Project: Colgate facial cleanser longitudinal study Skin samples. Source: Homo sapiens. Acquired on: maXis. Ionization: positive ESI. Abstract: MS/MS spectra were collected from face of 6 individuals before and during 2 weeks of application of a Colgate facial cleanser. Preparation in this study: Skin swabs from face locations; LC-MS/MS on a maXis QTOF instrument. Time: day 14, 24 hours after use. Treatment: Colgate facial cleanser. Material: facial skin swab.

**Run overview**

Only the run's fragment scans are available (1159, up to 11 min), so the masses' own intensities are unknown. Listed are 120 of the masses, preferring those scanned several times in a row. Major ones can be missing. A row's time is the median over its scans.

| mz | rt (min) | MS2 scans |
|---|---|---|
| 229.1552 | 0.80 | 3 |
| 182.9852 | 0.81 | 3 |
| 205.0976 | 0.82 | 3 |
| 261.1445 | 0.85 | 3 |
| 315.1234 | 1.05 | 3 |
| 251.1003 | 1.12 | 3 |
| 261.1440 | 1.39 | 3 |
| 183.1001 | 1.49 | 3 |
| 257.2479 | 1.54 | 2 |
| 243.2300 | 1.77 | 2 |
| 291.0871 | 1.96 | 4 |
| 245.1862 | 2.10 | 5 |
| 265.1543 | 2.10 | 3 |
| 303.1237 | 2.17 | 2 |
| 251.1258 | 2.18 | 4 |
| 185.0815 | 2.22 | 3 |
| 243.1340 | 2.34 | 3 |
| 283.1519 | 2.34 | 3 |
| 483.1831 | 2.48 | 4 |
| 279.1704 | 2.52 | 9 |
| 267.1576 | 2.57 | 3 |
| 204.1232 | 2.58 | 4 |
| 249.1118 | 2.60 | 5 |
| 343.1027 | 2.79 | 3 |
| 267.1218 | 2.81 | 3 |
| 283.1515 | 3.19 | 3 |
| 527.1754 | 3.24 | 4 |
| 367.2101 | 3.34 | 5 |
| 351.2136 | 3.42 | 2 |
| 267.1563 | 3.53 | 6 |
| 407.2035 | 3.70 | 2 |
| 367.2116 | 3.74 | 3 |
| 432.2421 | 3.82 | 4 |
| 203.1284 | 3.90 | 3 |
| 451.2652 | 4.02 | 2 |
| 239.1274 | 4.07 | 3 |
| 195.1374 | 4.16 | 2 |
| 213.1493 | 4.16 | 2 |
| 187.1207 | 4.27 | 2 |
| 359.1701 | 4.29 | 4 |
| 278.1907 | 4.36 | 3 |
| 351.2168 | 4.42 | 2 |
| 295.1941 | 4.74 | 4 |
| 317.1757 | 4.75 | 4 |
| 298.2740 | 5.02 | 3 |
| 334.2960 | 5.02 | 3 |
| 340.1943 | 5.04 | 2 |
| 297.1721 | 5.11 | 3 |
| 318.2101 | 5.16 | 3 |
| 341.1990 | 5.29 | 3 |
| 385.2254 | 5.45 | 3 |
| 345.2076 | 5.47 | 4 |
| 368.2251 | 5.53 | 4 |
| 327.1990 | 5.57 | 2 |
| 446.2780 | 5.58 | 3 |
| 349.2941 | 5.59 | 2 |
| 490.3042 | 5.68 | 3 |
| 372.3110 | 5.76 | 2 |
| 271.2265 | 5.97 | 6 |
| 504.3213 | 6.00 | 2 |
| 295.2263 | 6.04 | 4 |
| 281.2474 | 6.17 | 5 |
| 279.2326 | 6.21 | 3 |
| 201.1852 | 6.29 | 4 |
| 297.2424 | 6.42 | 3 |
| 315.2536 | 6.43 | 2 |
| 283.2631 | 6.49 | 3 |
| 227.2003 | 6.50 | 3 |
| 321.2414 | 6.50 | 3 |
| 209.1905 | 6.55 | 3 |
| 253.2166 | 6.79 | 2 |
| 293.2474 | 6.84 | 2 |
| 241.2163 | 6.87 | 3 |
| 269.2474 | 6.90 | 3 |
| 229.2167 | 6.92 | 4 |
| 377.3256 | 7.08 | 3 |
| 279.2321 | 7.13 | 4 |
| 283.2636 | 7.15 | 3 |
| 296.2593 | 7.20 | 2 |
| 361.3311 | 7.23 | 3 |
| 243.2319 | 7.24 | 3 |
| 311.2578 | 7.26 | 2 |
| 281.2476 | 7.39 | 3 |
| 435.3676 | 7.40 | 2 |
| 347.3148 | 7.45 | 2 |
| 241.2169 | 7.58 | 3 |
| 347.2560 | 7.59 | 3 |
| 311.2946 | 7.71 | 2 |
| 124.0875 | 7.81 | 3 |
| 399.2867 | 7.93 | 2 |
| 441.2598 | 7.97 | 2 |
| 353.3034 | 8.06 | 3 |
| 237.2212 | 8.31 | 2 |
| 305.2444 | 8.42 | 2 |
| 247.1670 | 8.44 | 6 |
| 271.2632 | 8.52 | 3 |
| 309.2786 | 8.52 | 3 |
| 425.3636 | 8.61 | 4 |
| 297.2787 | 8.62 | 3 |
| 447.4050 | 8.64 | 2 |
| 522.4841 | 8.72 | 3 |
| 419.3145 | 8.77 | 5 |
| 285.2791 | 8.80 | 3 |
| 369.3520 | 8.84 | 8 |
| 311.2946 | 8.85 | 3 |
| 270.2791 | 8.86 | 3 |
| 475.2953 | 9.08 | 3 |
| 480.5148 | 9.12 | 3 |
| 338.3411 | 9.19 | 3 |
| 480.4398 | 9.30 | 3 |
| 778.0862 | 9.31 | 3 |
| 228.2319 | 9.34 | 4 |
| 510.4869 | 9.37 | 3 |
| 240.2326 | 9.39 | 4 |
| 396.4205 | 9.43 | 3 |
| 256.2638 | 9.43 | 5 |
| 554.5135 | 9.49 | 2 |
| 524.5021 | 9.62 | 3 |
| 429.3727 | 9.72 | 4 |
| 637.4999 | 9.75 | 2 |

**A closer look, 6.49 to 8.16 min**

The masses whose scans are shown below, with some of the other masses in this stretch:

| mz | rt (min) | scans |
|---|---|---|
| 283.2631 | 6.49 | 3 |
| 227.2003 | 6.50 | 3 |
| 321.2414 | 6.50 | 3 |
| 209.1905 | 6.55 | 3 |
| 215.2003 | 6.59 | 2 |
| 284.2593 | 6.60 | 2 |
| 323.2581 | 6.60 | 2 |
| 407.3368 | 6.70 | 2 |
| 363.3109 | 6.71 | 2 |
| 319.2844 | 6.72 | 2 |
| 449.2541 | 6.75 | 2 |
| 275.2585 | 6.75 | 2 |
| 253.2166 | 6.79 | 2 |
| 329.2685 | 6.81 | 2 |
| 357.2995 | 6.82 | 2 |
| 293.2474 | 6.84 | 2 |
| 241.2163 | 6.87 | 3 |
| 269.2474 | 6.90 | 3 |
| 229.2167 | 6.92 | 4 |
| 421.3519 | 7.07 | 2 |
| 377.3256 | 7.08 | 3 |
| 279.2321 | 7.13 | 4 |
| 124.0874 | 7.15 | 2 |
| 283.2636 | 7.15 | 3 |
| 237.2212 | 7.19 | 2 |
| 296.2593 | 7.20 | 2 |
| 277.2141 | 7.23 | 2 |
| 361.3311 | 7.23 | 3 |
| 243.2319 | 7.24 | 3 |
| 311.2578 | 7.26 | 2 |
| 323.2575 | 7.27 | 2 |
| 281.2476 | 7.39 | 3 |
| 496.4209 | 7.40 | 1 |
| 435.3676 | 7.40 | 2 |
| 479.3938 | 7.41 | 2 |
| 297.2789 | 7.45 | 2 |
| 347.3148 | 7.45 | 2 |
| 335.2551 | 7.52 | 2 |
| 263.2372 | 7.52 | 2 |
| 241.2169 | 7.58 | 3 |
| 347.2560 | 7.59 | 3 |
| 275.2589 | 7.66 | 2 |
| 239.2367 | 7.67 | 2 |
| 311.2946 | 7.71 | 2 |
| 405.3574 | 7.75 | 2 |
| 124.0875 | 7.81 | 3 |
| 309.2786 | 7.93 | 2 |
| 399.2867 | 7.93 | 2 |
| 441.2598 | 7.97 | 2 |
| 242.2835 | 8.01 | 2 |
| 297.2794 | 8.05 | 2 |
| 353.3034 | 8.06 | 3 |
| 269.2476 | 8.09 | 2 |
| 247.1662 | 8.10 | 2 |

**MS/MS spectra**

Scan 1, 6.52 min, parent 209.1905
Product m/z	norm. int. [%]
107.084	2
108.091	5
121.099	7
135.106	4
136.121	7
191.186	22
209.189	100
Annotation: The ion is C14H25O+. This scan alone may not settle the call.

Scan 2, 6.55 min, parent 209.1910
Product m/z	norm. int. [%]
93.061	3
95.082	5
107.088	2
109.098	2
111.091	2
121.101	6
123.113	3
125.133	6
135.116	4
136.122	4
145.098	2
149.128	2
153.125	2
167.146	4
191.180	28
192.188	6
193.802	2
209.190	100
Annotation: The ion is C14H25O+. Estimated probability 0.92.
Annotated peaks:
121.101 C9H13+
125.133 C9H17+
135.116 C10H15+
191.180 C14H23+
209.190 C14H25O+ precursor

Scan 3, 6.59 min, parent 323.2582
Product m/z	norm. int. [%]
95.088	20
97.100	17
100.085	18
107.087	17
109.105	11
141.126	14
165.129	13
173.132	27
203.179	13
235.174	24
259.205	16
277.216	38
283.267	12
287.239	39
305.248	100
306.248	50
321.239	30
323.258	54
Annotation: The ion is C20H35O3+.

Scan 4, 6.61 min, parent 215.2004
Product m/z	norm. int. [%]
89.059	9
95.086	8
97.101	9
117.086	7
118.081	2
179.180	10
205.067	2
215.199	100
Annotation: C13H27O2+; most likely C13H26O2 as [M+H]+. No structure assigned. Estimated probability 0.96.
Ranked candidates for C13H26O2 [M+H]+:
Undecyl acetate, CCCCCCCCCCCOC(C)=O, p=0.43
Tridecanoic acid, CCCCCCCCCCCCC(=O)O, p=0.04
Methyl laurate, CCCCCCCCCCCC(=O)OC, p=0.04
not listed, p=0.49
Annotated peaks:
95.086 C7H11+
97.101 C7H13+
179.180 C13H23+
215.199 C13H27O2+ precursor

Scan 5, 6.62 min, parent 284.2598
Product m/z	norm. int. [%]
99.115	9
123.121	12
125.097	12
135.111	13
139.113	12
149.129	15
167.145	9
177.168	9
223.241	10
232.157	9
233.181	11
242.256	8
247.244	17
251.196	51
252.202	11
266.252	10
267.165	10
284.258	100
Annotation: Best ion formula, uncertain: C17H34NO2+. This scan alone may not settle the call.

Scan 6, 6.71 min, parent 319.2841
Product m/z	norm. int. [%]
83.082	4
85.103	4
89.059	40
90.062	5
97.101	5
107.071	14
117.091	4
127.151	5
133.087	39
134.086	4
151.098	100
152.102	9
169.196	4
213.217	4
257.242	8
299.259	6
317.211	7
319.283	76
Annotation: C18H39O4+; most likely C18H38O4 as [M+H]+. No structure assigned. This scan alone may not settle the call. Estimated probability 0.74.
Annotated peaks:
97.101 C7H13+
107.071 C4H11O3+
151.098 C6H15O4+
319.283 C18H39O4+ precursor

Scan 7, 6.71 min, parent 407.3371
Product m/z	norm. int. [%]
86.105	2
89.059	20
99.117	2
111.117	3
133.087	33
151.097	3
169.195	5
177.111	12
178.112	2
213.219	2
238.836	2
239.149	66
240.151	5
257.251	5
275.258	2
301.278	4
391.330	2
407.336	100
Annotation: [M+H]+ of C22H46O6. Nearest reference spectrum Laureth-5, CCCCCCCCCCCCOCCOCCOCCOCCOCCO; the fit is partial, so an isomer is as likely. Chain, branch and double-bond positions are not determined. Compound class: Organic oxygen compounds / Organooxygen compounds.
Annotated peaks:
99.117 C7H15+
111.117 C8H15+
151.097 C6H15O4+
169.195 C12H25+
239.149 C10H23O6+
407.336 C22H47O6+ precursor

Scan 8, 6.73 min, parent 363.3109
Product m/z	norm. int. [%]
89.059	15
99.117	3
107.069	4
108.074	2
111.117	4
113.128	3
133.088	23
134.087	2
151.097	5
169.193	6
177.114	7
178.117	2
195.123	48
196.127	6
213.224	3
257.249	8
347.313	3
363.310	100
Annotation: [M+H]+ of C20H42O5; a weak lead is 3,6,9,12-Tetraoxatetracosan-1-ol, CCCCCCCCCCCCOCCOCCOCCOCCO or something close to it. Estimated probability 0.57. Likely class: Organooxygen compounds.
Ranked candidates for C20H42O5 [M+H]+:
3,6,9,12-Tetraoxatetracosan-1-ol, CCCCCCCCCCCCOCCOCCOCCOCCO, p=0.40
not listed, p=0.60
Annotated peaks:
99.117 C7H15+
111.117 C8H15+
151.097 C6H15O4+
169.193 C12H25+
195.123 C8H19O5+
257.249 C16H33O2+
363.310 C20H43O5+ precursor

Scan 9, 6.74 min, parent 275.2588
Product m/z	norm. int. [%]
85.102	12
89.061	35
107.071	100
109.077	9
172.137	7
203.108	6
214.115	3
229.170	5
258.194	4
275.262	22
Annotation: Likely 2-(2-dodecoxyethoxy)ethanol, CCCCCCCCCCCCOCCOCCO or a close isomer (C16H34O3, [M+H]+). Estimated probability 0.73. Likely class: Organooxygen compounds.
Annotated peaks:
85.102 C6H13+
107.071 C4H11O3+

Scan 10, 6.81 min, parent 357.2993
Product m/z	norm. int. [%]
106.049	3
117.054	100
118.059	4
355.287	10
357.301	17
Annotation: C21H41O4+; most likely C21H40O4 as [M+H]+. No structure assigned. Estimated probability 0.92.
Annotated peaks:
117.054 C5H9O3+
357.301 C21H41O4+ precursor

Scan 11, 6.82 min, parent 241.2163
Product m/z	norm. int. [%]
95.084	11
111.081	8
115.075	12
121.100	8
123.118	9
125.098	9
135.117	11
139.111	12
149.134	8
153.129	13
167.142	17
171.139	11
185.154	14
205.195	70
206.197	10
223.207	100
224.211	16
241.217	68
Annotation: C15H29O2+; most likely C15H28O2 as [M+H]+. No structure assigned. Estimated probability 0.94.
Annotated peaks:
111.081 C7H11O+
115.075 C6H11O2+
121.100 C9H13+
139.111 C9H15O+
167.142 C11H19O+
171.139 C10H19O2+
185.154 C11H21O2+
205.195 C15H25+
223.207 C15H27O+
241.217 C15H29O2+ precursor

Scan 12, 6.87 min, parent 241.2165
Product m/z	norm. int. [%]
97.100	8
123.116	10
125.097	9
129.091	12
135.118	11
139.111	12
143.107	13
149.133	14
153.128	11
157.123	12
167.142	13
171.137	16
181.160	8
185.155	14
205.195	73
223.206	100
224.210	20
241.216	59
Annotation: C15H29O2+; most likely C15H28O2 as [M+H]+. No structure assigned. Estimated probability 0.94.
Annotated peaks:
97.100 C7H13+
123.116 C9H15+
125.097 C8H13O+
129.091 C7H13O2+
139.111 C9H15O+
143.107 C8H15O2+
153.128 C10H17O+
157.123 C9H17O2+
167.142 C11H19O+
171.137 C10H19O2+
205.195 C15H25+
223.206 C15H27O+
241.216 C15H29O2+ precursor

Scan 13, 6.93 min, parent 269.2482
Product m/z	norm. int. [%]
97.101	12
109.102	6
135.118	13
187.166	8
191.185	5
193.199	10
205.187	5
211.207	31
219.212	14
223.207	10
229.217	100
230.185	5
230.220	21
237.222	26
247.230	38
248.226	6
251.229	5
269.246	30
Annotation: The ion is C17H33O2+. Estimated probability 0.99. Likely class: Fatty Acyls.
Annotated peaks:
97.101 C7H13+
109.102 C8H13+
135.118 C10H15+
211.207 C14H27O+
219.212 C16H27+
229.217 C14H29O2+
237.222 C16H29O+
269.246 C17H33O2+ precursor

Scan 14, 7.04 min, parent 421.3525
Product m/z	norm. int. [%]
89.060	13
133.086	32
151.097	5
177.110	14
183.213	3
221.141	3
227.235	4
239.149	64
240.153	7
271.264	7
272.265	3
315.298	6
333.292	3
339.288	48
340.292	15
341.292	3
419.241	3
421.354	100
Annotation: C23H49O6+; most likely C23H48O6 as [M+H]+. No structure assigned. Estimated probability 0.97. Likely class: Organooxygen compounds.
Ranked candidates for C23H48O6 [M+H]+:
2-[2-[2-[2-(2-tridecoxyethoxy)ethoxy]ethoxy]ethoxy]ethanol, CCCCCCCCCCCCCOCCOCCOCCOCCOCCO, p=0.23
CC(C)CCCCCCCCCCOCCOCCOCCOCCOCCO, p=0.08
not listed, p=0.69
Annotated peaks:
151.097 C6H15O4+
227.235 C15H31O+
239.149 C10H23O6+
271.264 C17H35O2+
339.288 C21H39O3+
421.354 C23H49O6+ precursor

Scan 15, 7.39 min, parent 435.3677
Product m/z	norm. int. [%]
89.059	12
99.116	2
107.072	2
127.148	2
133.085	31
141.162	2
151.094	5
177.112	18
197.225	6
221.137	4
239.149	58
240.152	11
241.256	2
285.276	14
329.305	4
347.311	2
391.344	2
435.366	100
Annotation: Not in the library, but it fragments like Laureth-5 (CCCCCCCCCCCCOCCOCCOCCOCCOCCO) offset by +28.0313 = +C2H4. 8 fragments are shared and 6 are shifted. That gives C24H50O6 ([M+H]+). Treat the relationship as a lead only.
Annotated peaks:
99.116 C7H15+
127.148 C9H19+
197.225 C14H29+
239.149 C10H23O6+
435.366 C24H51O6+ precursor

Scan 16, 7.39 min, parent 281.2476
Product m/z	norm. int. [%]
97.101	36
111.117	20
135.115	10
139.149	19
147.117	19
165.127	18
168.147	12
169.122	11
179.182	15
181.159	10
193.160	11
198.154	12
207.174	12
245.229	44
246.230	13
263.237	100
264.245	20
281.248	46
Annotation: The ion is C18H33O2+. Estimated probability 1.00.
Annotated peaks:
97.101 C7H13+
111.117 C8H15+
139.149 C10H19+
147.117 C11H15+
165.127 C11H17O+
169.122 C10H17O2+
181.159 C12H21O+
207.174 C14H23O+
263.237 C18H31O+
281.248 C18H33O2+ precursor

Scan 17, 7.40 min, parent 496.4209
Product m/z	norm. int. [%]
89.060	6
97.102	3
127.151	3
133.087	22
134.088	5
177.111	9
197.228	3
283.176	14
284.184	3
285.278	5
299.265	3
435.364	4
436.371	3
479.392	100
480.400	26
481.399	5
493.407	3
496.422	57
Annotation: The ion is C26H58NO7+. Estimated probability 0.97. Likely class: Organooxygen compounds.
Annotated peaks:
283.176 C12H27O7+
479.392 C26H55O7+
496.422 C26H58NO7+ precursor

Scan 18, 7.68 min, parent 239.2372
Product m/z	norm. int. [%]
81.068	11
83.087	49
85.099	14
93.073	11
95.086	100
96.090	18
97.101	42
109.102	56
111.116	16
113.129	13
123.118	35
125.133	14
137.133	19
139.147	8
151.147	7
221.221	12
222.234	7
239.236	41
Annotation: The ion is C16H31O+. Estimated probability 0.99.
Annotated peaks:
83.087 C6H11+
95.086 C7H11+
97.101 C7H13+
109.102 C8H13+
111.116 C8H15+
123.118 C9H15+
125.133 C9H17+
137.133 C10H17+
139.147 C10H19+
151.147 C11H19+
239.236 C16H31O+ precursor

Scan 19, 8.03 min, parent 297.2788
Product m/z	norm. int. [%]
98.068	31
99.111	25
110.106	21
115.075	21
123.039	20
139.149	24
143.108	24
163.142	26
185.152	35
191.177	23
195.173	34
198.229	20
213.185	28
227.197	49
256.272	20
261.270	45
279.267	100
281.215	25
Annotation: Probably FA 19:1, C19H36O2, as [M+H]+. Much of the strong signal is not assigned to this ion.

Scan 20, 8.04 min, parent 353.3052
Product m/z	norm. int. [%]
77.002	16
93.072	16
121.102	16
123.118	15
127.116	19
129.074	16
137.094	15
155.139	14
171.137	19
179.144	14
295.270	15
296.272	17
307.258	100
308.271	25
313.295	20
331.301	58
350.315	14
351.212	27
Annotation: Best ion formula, uncertain: C22H41O3+. This scan alone may not settle the call. Much of the strong signal is not assigned to this ion.

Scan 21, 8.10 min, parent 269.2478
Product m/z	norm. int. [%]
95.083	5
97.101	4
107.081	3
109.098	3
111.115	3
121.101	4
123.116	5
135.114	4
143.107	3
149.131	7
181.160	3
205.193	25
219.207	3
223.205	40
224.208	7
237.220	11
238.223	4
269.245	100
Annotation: Probably FA 15:1 ethyl ester, C17H32O2, as [M+H]+. This scan alone may not settle the call. Estimated probability 0.70.
Annotated peaks:
97.101 C7H13+
121.101 C9H13+
123.116 C9H15+
143.107 C8H15O2+
181.160 C12H21O+
223.205 C15H27O+
237.220 C16H29O+
269.245 C17H33O2+ precursor

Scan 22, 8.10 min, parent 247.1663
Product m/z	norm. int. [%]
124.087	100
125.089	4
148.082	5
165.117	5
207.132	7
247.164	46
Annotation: Best ion formula, uncertain: C12H19N6+. Estimated probability 0.70.
Annotated peaks:
124.087 C6H10N3+
247.164 C12H19N6+ precursor

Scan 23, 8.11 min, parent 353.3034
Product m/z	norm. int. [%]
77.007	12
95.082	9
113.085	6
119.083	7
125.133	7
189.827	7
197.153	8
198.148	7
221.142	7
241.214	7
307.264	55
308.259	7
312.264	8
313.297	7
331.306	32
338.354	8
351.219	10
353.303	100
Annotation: Best ion formula, uncertain: C22H41O3+. This scan alone may not settle the call.

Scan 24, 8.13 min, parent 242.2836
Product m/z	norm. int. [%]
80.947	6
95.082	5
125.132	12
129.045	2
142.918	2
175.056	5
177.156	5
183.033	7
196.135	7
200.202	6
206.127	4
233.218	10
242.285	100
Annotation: The ion is C16H36N+.

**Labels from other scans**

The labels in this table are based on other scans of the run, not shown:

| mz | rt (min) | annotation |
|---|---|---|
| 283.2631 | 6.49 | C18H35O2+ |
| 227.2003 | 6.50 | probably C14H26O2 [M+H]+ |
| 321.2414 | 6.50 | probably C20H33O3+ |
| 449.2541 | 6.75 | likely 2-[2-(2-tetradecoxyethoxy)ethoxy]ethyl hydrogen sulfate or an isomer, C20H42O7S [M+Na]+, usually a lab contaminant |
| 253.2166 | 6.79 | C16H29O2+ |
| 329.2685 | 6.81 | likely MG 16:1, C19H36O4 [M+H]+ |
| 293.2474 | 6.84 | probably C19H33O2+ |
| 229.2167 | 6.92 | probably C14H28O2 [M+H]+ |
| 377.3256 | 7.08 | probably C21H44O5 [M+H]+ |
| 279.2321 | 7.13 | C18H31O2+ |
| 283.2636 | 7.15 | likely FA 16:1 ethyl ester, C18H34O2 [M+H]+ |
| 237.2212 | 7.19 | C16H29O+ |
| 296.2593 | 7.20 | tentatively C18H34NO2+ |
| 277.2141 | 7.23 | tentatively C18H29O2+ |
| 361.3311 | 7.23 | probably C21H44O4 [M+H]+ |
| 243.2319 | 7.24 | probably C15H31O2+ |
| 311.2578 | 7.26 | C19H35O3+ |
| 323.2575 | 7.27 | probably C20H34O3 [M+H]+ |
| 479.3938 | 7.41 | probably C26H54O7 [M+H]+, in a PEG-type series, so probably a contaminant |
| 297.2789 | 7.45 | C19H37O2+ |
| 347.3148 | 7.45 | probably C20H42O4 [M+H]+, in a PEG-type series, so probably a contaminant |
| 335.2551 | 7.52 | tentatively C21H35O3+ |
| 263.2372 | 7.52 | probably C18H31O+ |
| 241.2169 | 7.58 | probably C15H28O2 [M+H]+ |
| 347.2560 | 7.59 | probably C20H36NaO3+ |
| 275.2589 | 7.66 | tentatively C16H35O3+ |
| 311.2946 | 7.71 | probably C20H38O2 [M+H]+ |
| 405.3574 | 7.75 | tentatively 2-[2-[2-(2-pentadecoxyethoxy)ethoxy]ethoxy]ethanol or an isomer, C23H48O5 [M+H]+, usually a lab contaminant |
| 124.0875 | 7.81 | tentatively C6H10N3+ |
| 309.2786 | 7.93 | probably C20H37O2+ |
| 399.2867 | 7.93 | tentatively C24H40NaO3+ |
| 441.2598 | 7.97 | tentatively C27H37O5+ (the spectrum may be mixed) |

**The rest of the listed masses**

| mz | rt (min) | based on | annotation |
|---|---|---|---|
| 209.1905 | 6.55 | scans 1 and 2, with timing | probably [M+H-H2O]+ of the molecule that gives 227.2003 (C14H26O2) |
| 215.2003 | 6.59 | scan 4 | probably C13H26O2 [M+H]+ |
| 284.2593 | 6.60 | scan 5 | tentatively C17H34NO2+ |
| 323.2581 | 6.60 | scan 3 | probably C20H35O3+ |
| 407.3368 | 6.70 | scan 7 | tentatively Laureth-5 or an isomer, C22H46O6 [M+H]+, usually a lab contaminant |
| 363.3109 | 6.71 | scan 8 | tentatively 3,6,9,12-Tetraoxatetracosan-1-ol or an isomer, C20H42O5 [M+H]+, usually a lab contaminant |
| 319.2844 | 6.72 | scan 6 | probably C18H38O4 [M+H]+ |
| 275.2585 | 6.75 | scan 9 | likely 2-(2-dodecoxyethoxy)ethanol or an isomer, C16H34O3 [M+H]+, usually a lab contaminant |
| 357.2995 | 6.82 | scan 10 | probably C21H40O4 [M+H]+ |
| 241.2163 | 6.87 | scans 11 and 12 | probably C15H28O2 [M+H]+ |
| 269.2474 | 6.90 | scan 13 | C17H33O2+ |
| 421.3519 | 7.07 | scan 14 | probably C23H48O6 [M+H]+ |
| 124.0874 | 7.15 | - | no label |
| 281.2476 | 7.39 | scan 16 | C18H33O2+ |
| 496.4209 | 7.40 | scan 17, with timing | probably [M+NH4]+ of the molecule that gives 479.3938 (C26H54O7), in a PEG-type series, so probably a contaminant |
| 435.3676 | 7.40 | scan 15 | probably C24H50O6 [M+H]+, in a PEG-type series, so probably a contaminant |
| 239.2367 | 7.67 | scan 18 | C16H31O+ |
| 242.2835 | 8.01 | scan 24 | probably C16H36N+ |
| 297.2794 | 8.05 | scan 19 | likely FA 19:1, C19H36O2 [M+H]+ (the spectrum may be mixed) |
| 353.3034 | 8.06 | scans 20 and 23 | tentatively C22H41O3+ (the spectrum may be mixed) |
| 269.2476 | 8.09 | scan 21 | likely FA 15:1 ethyl ester, C17H32O2 [M+H]+ |
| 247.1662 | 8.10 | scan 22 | tentatively C12H19N6+ |

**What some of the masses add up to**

- At 6.50 min, 2 masses probably come from one molecule, C14H26O2: 227.2003 [M+H]+ and 209.1905 [M+H-H2O]+.
- At 7.41 min, 2 masses probably come from one molecule, C26H54O7, in a PEG-type series, so probably a contaminant: 479.3938 [M+H]+ and 496.4209 [M+NH4]+.